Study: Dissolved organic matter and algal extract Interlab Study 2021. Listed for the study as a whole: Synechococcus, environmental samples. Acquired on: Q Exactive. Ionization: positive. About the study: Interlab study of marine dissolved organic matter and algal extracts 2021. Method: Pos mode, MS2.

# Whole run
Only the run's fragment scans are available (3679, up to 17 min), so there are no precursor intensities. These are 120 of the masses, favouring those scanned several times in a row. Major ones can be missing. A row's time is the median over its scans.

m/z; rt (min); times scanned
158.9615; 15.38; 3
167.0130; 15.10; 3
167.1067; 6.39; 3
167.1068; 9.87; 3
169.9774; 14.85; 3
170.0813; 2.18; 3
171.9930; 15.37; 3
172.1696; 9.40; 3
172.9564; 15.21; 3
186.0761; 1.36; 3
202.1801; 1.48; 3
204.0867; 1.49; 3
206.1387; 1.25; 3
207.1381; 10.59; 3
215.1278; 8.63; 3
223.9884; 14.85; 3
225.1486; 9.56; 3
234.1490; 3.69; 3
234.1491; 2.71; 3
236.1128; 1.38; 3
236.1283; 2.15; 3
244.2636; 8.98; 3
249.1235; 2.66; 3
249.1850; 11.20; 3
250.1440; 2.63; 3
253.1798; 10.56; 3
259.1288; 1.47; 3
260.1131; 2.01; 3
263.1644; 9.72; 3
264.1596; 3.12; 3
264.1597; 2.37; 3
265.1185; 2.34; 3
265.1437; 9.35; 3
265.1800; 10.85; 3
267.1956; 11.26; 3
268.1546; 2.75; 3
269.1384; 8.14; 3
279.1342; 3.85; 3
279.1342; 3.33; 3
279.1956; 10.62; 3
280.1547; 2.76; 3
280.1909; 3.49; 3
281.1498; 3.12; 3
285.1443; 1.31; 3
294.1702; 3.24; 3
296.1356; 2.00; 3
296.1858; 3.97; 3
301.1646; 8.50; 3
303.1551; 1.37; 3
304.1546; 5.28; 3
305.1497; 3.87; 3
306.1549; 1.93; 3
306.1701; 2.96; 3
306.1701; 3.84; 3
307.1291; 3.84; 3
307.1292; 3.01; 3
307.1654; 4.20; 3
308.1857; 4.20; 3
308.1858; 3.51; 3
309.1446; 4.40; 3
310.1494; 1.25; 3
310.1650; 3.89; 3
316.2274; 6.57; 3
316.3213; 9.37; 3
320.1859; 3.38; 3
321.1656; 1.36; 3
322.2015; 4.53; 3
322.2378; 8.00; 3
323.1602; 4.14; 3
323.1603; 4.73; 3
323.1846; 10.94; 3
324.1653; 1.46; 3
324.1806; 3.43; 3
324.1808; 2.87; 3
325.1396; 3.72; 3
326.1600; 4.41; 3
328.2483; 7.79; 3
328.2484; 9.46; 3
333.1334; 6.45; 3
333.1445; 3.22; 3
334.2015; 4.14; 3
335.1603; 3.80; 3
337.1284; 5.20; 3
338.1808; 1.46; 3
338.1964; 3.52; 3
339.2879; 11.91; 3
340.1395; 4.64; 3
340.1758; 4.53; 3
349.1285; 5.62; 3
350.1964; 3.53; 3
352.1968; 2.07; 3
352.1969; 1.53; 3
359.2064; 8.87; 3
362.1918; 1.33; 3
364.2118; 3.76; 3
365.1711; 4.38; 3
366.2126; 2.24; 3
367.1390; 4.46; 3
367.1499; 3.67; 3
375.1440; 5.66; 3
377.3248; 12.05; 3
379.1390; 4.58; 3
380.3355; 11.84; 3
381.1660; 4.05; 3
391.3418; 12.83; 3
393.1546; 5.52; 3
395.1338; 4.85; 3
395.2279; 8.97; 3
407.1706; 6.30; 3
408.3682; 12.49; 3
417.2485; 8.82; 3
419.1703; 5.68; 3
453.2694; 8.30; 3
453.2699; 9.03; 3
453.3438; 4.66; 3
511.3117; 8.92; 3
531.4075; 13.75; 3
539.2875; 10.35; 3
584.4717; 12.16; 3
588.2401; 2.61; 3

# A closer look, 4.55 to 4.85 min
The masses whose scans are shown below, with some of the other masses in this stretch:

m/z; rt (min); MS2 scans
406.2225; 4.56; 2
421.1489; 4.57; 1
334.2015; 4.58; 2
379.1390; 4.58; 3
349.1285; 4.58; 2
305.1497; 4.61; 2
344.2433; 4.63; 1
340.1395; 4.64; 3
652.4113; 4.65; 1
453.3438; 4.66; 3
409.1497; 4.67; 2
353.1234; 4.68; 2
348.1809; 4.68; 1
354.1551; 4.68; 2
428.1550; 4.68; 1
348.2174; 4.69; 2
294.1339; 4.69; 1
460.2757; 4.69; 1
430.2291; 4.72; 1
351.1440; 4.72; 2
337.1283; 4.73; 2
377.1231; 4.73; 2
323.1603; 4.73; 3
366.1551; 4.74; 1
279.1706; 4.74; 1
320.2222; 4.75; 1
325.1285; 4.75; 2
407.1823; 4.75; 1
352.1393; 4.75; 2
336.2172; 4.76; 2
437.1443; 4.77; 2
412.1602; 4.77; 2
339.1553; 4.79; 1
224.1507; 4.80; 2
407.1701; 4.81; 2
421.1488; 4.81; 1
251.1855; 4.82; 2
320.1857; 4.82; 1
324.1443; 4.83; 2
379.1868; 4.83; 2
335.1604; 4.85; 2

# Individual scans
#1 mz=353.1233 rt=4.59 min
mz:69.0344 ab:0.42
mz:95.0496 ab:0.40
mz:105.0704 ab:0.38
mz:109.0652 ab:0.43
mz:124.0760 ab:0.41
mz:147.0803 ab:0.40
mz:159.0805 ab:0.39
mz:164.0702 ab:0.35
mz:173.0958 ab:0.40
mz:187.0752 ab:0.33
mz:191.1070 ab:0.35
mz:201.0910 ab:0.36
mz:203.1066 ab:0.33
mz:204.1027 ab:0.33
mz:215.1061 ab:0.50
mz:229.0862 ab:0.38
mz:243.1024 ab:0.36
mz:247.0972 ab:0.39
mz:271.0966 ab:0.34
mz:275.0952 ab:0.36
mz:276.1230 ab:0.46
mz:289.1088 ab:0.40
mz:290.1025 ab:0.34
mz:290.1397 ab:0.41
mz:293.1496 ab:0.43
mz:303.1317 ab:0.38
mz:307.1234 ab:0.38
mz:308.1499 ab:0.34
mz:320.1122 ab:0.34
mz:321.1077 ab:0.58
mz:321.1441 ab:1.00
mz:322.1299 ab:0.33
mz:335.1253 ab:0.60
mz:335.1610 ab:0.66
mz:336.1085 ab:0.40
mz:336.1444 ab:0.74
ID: Ion C17H21O8+, likely [M+H]+ of C17H20O8; structure open.

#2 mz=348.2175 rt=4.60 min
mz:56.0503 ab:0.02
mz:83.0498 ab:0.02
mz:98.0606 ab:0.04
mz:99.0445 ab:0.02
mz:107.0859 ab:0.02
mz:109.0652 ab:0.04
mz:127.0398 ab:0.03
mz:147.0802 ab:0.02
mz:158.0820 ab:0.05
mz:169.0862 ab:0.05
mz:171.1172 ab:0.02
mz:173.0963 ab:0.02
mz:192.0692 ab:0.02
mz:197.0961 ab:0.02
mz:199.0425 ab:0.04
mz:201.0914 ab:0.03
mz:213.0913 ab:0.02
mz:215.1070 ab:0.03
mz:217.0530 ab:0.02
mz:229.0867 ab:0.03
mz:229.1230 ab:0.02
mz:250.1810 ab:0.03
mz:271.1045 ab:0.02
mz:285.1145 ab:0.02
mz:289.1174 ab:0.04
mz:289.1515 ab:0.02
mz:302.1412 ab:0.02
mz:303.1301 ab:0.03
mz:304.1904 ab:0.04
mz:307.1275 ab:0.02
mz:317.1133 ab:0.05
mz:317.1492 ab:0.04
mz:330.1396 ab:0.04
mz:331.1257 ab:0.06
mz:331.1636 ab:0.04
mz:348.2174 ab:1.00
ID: Ion formula C20H30NO4+; adduct and structure open.

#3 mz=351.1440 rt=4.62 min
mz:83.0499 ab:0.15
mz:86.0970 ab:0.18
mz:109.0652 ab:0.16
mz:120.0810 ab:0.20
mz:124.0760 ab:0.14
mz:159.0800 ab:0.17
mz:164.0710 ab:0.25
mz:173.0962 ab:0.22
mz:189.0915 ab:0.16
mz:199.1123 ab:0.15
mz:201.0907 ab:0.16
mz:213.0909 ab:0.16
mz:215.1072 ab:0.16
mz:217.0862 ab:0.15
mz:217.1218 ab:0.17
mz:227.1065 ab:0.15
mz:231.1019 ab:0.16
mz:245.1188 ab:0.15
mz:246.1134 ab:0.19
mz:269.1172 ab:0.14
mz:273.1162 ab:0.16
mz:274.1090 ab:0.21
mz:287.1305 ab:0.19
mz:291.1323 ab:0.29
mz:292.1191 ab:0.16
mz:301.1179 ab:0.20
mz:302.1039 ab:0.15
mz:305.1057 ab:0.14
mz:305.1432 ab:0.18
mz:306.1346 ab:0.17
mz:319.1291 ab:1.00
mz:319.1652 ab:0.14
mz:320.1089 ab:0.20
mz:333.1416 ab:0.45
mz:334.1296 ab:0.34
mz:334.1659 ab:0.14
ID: Reads as calcium adduct ion (CaC13H26N3O4Na+).

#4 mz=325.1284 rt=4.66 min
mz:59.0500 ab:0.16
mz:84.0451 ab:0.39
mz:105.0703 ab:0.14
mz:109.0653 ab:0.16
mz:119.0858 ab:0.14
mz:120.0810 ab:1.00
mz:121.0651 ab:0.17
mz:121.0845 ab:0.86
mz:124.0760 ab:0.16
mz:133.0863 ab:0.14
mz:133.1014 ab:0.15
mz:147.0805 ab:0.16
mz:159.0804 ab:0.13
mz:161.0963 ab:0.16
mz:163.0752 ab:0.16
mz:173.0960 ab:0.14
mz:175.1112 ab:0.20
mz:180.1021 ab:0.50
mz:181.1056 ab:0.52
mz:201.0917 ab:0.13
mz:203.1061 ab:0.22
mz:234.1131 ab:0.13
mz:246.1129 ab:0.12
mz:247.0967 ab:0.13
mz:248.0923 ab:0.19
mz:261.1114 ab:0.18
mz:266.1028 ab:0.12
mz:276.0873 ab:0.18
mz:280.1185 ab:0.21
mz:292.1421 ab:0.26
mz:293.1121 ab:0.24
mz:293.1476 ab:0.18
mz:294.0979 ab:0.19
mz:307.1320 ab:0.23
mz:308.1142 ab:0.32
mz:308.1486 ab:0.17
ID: Precursor loses C6H10O5 to 163.0752. Small ions: 124.0760 C7H10NO+, 121.0651 C8H9O+, 120.0810 C8H10N+, 119.0858 C9H11+, 109.0653 C7H9O+, 105.0703 C8H9+, 84.0451 C4H6NO+. Often a marker: 120.0810 (phenylalanine immonium), 84.0451 (glutamate or glutamine fragment); isomers are possible.

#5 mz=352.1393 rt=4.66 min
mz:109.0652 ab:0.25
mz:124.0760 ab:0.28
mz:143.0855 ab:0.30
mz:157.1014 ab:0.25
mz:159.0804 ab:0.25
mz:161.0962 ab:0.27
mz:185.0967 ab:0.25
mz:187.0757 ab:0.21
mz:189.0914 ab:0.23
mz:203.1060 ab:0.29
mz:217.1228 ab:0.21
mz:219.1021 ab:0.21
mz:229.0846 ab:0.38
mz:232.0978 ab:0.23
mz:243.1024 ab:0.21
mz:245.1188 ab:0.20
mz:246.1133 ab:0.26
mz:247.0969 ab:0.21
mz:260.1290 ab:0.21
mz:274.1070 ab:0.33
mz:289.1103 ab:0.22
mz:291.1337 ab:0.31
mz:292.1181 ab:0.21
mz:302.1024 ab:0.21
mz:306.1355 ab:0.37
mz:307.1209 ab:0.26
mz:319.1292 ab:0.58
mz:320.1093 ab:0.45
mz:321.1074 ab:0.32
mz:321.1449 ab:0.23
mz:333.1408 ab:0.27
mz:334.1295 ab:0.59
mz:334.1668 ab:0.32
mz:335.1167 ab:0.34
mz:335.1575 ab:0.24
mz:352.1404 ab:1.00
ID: Best ion formula, uncertain: C17H22NO7+.
Peaks:
- m/z 109.0652 C7H9O+
- m/z 124.0760 C7H10NO+
- m/z 143.0855 C11H11+
- m/z 157.1014 C12H13+
- m/z 159.0804 C11H11O+
- m/z 161.0962 C11H13O+
- m/z 185.0967 C13H13O+
- m/z 187.0757 C12H11O2+
- m/z 189.0914 C12H13O2+
- m/z 217.1228 C14H17O2+
- m/z 219.1021 C13H15O3+
- m/z 232.0978 C13H14NO3+
- m/z 243.1024 C15H15O3+
- m/z 245.1188 C15H17O3+
- m/z 246.1133 C14H16NO3+
- m/z 247.0969 C14H15O4+
- m/z 260.1290 C15H18NO3+ (loss of C2H4O4)
- m/z 292.1181 C15H18NO5+ (loss of C2H4O2)
- m/z 302.1024 C16H16NO5+
- m/z 306.1355 C16H20NO5+ (loss of CH2O2)
- m/z 334.1295 C17H20NO6+ (loss of H2O)
- m/z 352.1404 C17H22NO7+ (precursor)

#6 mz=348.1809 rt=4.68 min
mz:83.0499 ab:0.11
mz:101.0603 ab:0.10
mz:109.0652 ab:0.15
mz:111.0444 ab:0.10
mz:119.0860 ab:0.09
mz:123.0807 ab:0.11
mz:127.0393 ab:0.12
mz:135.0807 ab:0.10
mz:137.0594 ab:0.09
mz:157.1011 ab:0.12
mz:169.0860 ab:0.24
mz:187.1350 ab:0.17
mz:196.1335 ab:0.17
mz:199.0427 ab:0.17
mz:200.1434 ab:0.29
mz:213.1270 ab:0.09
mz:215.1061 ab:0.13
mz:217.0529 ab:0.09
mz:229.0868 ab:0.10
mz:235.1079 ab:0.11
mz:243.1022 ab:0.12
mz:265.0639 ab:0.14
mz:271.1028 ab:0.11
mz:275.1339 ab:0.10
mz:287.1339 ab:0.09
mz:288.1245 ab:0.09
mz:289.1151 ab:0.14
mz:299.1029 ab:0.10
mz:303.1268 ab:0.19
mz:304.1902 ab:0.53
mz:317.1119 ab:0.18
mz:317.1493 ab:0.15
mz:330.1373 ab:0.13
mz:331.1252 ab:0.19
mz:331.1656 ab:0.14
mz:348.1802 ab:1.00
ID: Best ion formula, uncertain: C19H26NO5+.

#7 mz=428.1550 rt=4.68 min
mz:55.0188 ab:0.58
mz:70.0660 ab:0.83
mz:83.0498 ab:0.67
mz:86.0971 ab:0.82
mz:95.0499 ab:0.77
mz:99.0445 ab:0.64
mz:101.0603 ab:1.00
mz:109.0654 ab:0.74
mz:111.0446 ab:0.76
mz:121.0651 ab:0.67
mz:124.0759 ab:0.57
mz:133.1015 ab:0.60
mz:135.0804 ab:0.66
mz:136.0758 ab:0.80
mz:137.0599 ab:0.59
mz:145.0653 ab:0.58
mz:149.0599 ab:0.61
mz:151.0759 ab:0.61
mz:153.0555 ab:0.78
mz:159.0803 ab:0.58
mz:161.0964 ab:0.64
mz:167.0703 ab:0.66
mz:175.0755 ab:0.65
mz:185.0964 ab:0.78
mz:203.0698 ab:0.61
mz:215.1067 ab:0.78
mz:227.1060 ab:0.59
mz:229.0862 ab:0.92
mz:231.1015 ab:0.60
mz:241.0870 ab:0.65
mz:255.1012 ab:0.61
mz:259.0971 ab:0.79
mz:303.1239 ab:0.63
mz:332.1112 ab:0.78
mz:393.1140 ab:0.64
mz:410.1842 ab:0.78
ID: Ion formula C19H26NO10+; adduct and structure open.
Peaks:
- m/z 55.0188 C3H3O+
- m/z 83.0498 C5H7O+
- m/z 95.0499 C6H7O+
- m/z 99.0445 C5H7O2+
- m/z 101.0603 C5H9O2+
- m/z 109.0654 C7H9O+
- m/z 111.0446 C6H7O2+
- m/z 121.0651 C8H9O+
- m/z 135.0804 C9H11O+
- m/z 137.0599 C8H9O2+
- m/z 145.0653 C10H9O+
- m/z 149.0599 C9H9O2+
- m/z 151.0759 C9H11O2+
- m/z 153.0555 C8H9O3+
- m/z 159.0803 C11H11O+
- m/z 161.0964 C11H13O+
- m/z 167.0703 C9H11O3+
- m/z 175.0755 C11H11O2+
- m/z 185.0964 C13H13O+
- m/z 215.1067 C14H15O2+
- m/z 229.0862 C14H13O3+
- m/z 231.1015 C14H15O3+
- m/z 259.0971 C15H15O4+
- m/z 303.1239 C17H19O5+
- m/z 332.1112 C14H20O9+•

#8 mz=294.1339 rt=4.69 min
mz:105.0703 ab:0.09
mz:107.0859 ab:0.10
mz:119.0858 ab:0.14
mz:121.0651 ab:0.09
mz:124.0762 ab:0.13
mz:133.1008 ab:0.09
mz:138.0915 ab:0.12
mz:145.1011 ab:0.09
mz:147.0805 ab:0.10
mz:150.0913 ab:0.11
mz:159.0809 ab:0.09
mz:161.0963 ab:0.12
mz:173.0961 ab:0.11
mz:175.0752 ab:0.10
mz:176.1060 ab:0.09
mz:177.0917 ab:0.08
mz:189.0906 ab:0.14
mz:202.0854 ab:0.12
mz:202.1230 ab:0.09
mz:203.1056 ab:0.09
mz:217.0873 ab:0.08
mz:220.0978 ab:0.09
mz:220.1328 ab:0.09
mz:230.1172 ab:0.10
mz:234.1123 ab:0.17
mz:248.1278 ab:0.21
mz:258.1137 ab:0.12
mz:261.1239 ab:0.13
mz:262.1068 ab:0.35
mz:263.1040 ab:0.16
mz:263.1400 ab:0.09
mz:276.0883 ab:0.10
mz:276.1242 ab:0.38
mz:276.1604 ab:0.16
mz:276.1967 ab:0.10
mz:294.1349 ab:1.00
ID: Ion formula C15H20NO5+; adduct and structure open.
Peaks:
- m/z 105.0703 C8H9+
- m/z 107.0859 C8H11+
- m/z 119.0858 C9H11+
- m/z 121.0651 C8H9O+
- m/z 124.0762 C7H10NO+
- m/z 138.0915 C8H12NO+
- m/z 145.1011 C11H13+
- m/z 147.0805 C10H11O+
- m/z 150.0913 C9H12NO+
- m/z 159.0809 C11H11O+
- m/z 161.0963 C11H13O+
- m/z 173.0961 C12H13O+
- m/z 175.0752 C11H11O2+
- m/z 177.0917 C11H13O2+
- m/z 202.1230 C13H16NO+ (loss of C2H4O4)
- m/z 217.0873 C13H13O3+ (loss of C2H7NO2)
- m/z 220.0978 C12H14NO3+ (loss of C3H6O2)
- m/z 234.1123 C13H16NO3+ (loss of C2H4O2)
- m/z 258.1137 C15H16NO3+ (loss of 2 H2O)
- m/z 276.1242 C15H18NO4+ (loss of H2O)
- m/z 294.1349 C15H20NO5+ (precursor)

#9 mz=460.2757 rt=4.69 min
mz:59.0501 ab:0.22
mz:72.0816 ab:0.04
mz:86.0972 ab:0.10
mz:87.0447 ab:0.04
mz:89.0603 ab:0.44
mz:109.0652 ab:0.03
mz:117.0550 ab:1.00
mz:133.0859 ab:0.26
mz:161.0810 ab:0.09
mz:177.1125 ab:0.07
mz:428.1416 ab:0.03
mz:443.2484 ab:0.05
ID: Likely COC(=O)COCCOCCOCCOCCOCCOCCOCCOCCO (C19H38O11, [M+NH4]+). Class: Carboxylic acids and derivatives.
Peaks:
- m/z 59.0501 C3H7O+
- m/z 89.0603 C4H9O2+ from *CCOCCO
- m/z 117.0550 C5H9O3+
- m/z 161.0810 C7H13O4+
- m/z 177.1125 C8H17O4+ from *CCOCCOCCOCCO
- m/z 443.2484 C19H39O11+ (loss of NH3)
Chance of each structure for C19H38O11 [M+NH4]+:
- COC(=O)COCCOCCOCCOCCOCCOCCOCCOCCO, p=0.71
- O=C(O)CCOCCOCCOCCOCCOCCOCCOCCOCCO, p=0.05
- not listed, p=0.24

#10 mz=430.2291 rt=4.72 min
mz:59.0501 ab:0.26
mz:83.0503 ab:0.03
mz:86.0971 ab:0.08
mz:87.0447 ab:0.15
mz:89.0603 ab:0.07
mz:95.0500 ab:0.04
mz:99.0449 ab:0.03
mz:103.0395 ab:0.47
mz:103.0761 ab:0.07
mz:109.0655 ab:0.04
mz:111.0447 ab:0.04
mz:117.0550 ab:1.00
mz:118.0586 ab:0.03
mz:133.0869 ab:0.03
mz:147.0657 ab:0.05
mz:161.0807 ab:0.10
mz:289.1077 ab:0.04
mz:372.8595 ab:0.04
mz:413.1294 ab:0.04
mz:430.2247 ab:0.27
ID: Tentatively COC(=O)COCCOCCOCCOCCOCCOCCOCC(=O)O (C17H32O11, [M+NH4]+).
Peaks:
- m/z 59.0501 C3H7O+
- m/z 87.0447 C4H7O2+
- m/z 89.0603 C4H9O2+
- m/z 95.0500 C6H7O+
- m/z 103.0395 C4H7O3+
- m/z 103.0761 C5H11O2+
- m/z 109.0655 C7H9O+
- m/z 117.0550 C5H9O3+
- m/z 147.0657 C6H11O4+
- m/z 161.0807 C7H13O4+
- m/z 430.2247 C17H36NO11+ (precursor)
Chance of each structure for C17H32O11 [M+NH4]+:
- COC(=O)COCCOCCOCCOCCOCCOCCOCC(=O)O, p=0.52
- not listed, p=0.48

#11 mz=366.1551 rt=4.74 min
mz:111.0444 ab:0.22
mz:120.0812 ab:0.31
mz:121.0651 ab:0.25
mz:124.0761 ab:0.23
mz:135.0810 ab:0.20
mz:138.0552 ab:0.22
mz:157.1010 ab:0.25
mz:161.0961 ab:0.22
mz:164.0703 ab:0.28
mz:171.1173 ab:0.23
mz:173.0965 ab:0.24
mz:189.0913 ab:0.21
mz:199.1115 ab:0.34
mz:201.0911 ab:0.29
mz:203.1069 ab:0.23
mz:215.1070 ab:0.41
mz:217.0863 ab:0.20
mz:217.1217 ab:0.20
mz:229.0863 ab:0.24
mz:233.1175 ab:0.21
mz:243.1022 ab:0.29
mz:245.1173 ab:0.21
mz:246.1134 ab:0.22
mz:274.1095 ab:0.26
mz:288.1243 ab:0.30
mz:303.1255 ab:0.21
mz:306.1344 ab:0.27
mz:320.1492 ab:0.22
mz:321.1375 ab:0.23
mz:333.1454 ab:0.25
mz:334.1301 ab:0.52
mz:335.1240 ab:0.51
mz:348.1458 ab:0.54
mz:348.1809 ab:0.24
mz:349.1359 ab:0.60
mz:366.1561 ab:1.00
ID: Best ion formula, uncertain: C18H24NO7+.
Peaks:
- m/z 111.0444 C6H7O2+
- m/z 120.0812 C8H10N+
- m/z 121.0651 C8H9O+
- m/z 124.0761 C7H10NO+
- m/z 135.0810 C9H11O+
- m/z 138.0552 C7H8NO2+
- m/z 157.1010 C12H13+
- m/z 161.0961 C11H13O+
- m/z 164.0703 C9H10NO2+
- m/z 171.1173 C13H15+
- m/z 173.0965 C12H13O+
- m/z 189.0913 C12H13O2+
- m/z 199.1115 C14H15O+
- m/z 201.0911 C13H13O2+
- m/z 203.1069 C13H15O2+
- m/z 215.1070 C14H15O2+
- m/z 217.0863 C13H13O3+
- m/z 229.0863 C14H13O3+
- m/z 233.1175 C14H17O3+
- m/z 243.1022 C15H15O3+
- m/z 245.1173 C15H17O3+
- m/z 246.1134 C14H16NO3+
- m/z 288.1243 C16H18NO4+ (loss of C2H6O3)
- m/z 306.1344 C16H20NO5+ (loss of C2H4O2)
- m/z 320.1492 C17H22NO5+ (loss of CH2O2)
- m/z 334.1301 C17H20NO6+ (loss of CH4O)
- m/z 348.1458 C18H22NO6+ (loss of H2O)
- m/z 366.1561 C18H24NO7+ (precursor)

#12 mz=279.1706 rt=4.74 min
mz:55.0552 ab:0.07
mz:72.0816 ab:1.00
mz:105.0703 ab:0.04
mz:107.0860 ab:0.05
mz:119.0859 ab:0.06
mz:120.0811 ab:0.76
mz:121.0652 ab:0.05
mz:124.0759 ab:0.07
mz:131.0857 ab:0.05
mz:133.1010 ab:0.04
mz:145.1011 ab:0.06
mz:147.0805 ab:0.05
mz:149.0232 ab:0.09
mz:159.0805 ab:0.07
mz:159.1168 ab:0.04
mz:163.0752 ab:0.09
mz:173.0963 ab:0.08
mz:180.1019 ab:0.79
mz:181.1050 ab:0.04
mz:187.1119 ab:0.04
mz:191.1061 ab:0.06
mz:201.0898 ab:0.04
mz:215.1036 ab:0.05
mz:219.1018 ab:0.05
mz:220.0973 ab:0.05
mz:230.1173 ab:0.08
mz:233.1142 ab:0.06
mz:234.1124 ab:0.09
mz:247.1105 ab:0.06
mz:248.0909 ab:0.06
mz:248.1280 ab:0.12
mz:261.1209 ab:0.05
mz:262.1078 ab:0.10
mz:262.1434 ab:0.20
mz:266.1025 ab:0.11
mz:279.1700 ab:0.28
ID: [M+H]+ of C15H22N2O3; a weak lead is COC(=O)C(Cc1ccccc1)NC(=O)C(N)C(C)C or something close to it. Class: Carboxylic acids and derivatives.
Peaks:
- m/z 55.0552 C4H7+
- m/z 72.0816 C4H10N+
- m/z 105.0703 C8H9+
- m/z 107.0860 C8H11+
- m/z 119.0859 C9H11+
- m/z 120.0811 C8H10N+
- m/z 121.0652 C8H9O+
- m/z 124.0759 C7H10NO+
- m/z 131.0857 C10H11+
- m/z 145.1011 C11H13+
- m/z 147.0805 C10H11O+
- m/z 149.0232 C8H5O3+
- m/z 159.0805 C11H11O+
- m/z 159.1168 C12H15+
- m/z 163.0752 C10H11O2+
- m/z 173.0963 C12H13O+
- m/z 180.1019 C10H14NO2+ (loss of C5H9NO)
- m/z 187.1119 C13H15O+ (loss of C2H8N2O2)
- m/z 219.1018 C13H15O3+ (loss of C2H8N2)
- m/z 220.0973 C12H14NO3+ (loss of C3H9N)
- m/z 234.1124 C13H16NO3+ (loss of C2H7N)
- m/z 248.1280 C14H18NO3+ (loss of CH5N)
- m/z 279.1700 C15H23N2O3+ (precursor)

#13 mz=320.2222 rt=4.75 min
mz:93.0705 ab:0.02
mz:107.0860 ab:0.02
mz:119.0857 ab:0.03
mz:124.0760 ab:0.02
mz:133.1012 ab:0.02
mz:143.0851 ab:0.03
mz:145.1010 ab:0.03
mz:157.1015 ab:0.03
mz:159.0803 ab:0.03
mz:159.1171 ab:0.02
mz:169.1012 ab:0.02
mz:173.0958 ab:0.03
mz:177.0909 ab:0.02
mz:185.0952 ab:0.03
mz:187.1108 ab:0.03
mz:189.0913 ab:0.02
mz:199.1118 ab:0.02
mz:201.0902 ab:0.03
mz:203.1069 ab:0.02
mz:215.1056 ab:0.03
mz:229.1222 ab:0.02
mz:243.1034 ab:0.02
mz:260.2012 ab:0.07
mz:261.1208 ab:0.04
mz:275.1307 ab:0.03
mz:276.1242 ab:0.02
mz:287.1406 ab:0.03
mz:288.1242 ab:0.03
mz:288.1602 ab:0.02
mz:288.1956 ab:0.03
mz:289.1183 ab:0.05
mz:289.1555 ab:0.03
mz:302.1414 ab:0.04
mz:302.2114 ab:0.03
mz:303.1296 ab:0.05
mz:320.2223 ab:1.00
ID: Best ion formula, uncertain: C19H30NO3+.
Peaks:
- m/z 93.0705 C7H9+
- m/z 107.0860 C8H11+
- m/z 119.0857 C9H11+
- m/z 124.0760 C7H10NO+
- m/z 143.0851 C11H11+
- m/z 145.1010 C11H13+
- m/z 157.1015 C12H13+
- m/z 159.0803 C11H11O+
- m/z 159.1171 C12H15+
- m/z 169.1012 C13H13+
- m/z 173.0958 C12H13O+
- m/z 177.0909 C11H13O2+
- m/z 189.0913 C12H13O2+
- m/z 203.1069 C13H15O2+
- m/z 260.2012 C17H26NO+ (loss of C2H4O2)
- m/z 288.1956 C18H26NO2+ (loss of CH4O)
- m/z 302.2114 C19H28NO2+ (loss of H2O)
- m/z 320.2223 C19H30NO3+ (precursor)

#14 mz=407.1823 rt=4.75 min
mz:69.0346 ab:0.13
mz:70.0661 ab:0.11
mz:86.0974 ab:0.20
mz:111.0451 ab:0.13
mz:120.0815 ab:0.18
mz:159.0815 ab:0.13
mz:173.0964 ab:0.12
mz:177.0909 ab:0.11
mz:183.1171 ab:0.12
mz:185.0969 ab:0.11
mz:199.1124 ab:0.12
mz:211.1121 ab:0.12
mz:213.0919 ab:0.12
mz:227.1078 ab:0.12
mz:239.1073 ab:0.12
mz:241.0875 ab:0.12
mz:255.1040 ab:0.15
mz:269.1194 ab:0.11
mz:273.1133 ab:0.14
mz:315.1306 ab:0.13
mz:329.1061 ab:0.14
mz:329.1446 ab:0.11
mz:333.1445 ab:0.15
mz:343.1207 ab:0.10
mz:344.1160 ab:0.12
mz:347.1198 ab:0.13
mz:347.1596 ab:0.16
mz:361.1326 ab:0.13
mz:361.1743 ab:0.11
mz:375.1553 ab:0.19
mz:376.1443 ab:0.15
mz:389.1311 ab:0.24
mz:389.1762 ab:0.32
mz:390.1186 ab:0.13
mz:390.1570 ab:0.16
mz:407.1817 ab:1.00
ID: Reads as calcium adduct ion (CaC17H32N2O5Na+).

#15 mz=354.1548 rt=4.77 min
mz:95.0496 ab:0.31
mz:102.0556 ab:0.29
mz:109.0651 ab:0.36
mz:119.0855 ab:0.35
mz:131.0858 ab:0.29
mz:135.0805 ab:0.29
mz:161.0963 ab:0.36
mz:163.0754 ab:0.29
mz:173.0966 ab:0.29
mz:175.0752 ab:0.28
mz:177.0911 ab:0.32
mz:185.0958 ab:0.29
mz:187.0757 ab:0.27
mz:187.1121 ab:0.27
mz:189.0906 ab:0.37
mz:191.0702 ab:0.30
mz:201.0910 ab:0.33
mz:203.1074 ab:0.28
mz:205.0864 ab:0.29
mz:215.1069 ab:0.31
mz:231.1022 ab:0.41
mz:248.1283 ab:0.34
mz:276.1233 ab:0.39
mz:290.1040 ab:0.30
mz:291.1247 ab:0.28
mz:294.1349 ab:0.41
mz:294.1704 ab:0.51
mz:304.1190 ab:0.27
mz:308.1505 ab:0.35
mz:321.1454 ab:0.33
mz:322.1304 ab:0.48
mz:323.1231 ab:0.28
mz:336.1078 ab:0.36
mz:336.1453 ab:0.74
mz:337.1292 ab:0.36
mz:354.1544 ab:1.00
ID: Ion formula C17H24NO7+; adduct and structure open.
Peaks:
- m/z 95.0496 C6H7O+
- m/z 109.0651 C7H9O+
- m/z 119.0855 C9H11+
- m/z 131.0858 C10H11+
- m/z 135.0805 C9H11O+
- m/z 161.0963 C11H13O+
- m/z 163.0754 C10H11O2+
- m/z 173.0966 C12H13O+
- m/z 175.0752 C11H11O2+
- m/z 177.0911 C11H13O2+
- m/z 185.0958 C13H13O+
- m/z 187.0757 C12H11O2+
- m/z 187.1121 C13H15O+
- m/z 189.0906 C12H13O2+
- m/z 191.0702 C11H11O3+
- m/z 201.0910 C13H13O2+
- m/z 203.1074 C13H15O2+
- m/z 205.0864 C12H13O3+
- m/z 215.1069 C14H15O2+
- m/z 231.1022 C14H15O3+
- m/z 248.1283 C14H18NO3+
- m/z 276.1233 C15H18NO4+ (loss of C2H6O3)
- m/z 290.1040 C15H16NO5+
- m/z 291.1247 C16H19O5+ (loss of CH5NO2)
- m/z 294.1349 C15H20NO5+ (loss of C2H4O2)
- m/z 304.1190 C16H18NO5+
- m/z 308.1505 C16H22NO5+ (loss of CH2O2)
- m/z 322.1304 C16H20NO6+ (loss of CH4O)
- m/z 336.1453 C17H22NO6+ (loss of H2O)
- m/z 337.1292 C17H21O7+ (loss of NH3)
- m/z 354.1544 C17H24NO7+ (precursor)

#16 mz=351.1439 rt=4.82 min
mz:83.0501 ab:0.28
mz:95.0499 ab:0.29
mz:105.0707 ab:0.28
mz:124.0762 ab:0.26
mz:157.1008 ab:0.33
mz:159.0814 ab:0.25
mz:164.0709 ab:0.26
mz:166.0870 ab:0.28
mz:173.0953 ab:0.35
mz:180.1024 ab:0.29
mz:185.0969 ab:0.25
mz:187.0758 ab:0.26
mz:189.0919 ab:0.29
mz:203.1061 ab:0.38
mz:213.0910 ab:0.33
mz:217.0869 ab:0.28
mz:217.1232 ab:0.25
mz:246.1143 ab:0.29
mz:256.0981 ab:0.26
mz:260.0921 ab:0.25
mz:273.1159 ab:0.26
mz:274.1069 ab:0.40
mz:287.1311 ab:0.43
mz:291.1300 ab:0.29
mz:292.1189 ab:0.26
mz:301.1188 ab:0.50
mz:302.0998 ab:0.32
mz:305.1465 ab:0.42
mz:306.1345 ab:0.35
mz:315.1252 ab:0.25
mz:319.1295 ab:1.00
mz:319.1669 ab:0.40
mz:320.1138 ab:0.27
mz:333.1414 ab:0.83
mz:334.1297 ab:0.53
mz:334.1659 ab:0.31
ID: Precursor loses C6H10O5 to 189.0919. Small ions: 124.0762 C7H10NO+, 105.0707 C8H9+, 95.0499 C6H7O+.

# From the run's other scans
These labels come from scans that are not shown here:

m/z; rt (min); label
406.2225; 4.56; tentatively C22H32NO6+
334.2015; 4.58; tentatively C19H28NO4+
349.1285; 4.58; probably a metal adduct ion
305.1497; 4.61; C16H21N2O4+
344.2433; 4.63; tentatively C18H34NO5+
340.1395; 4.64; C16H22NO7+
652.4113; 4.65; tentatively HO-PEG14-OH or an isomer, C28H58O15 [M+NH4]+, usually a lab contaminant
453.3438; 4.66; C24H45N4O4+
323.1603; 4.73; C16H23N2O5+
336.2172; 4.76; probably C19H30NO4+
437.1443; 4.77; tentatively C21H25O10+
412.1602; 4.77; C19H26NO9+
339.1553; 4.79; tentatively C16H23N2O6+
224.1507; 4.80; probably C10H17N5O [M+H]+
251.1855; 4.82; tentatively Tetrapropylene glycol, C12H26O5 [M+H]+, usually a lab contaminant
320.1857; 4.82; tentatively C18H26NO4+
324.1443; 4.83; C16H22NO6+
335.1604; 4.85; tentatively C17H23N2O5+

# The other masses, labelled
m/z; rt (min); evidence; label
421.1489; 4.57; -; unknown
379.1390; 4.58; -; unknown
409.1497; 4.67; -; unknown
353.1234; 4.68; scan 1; probably C17H20O8 [M+H]+
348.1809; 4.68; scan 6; tentatively C19H26NO5+
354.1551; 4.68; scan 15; C17H24NO7+
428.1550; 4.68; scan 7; C19H26NO10+
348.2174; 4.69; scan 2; probably C20H30NO4+
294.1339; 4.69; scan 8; C15H20NO5+
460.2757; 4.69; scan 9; likely COC(=O)COCCOCCOCCOCCOCCOCCOCCOCCO, C19H38O11 [M+NH4]+, usually a lab contaminant
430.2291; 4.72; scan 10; tentatively COC(=O)COCCOCCOCCOCCOCCOCCOCC(=O)O, C17H32O11 [M+NH4]+, usually a lab contaminant
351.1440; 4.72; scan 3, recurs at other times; probably a calcium adduct ion (perhaps background, or a peak's tail)
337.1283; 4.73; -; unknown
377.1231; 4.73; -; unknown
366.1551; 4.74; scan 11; tentatively C18H24NO7+
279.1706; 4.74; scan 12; tentatively COC(=O)C(Cc1ccccc1)NC(=O)C(N)C(C)C or an isomer, C15H22N2O3 [M+H]+
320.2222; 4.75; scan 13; tentatively C19H30NO3+
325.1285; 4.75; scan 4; unknown
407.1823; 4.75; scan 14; probably a calcium adduct ion
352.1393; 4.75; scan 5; tentatively C17H22NO7+
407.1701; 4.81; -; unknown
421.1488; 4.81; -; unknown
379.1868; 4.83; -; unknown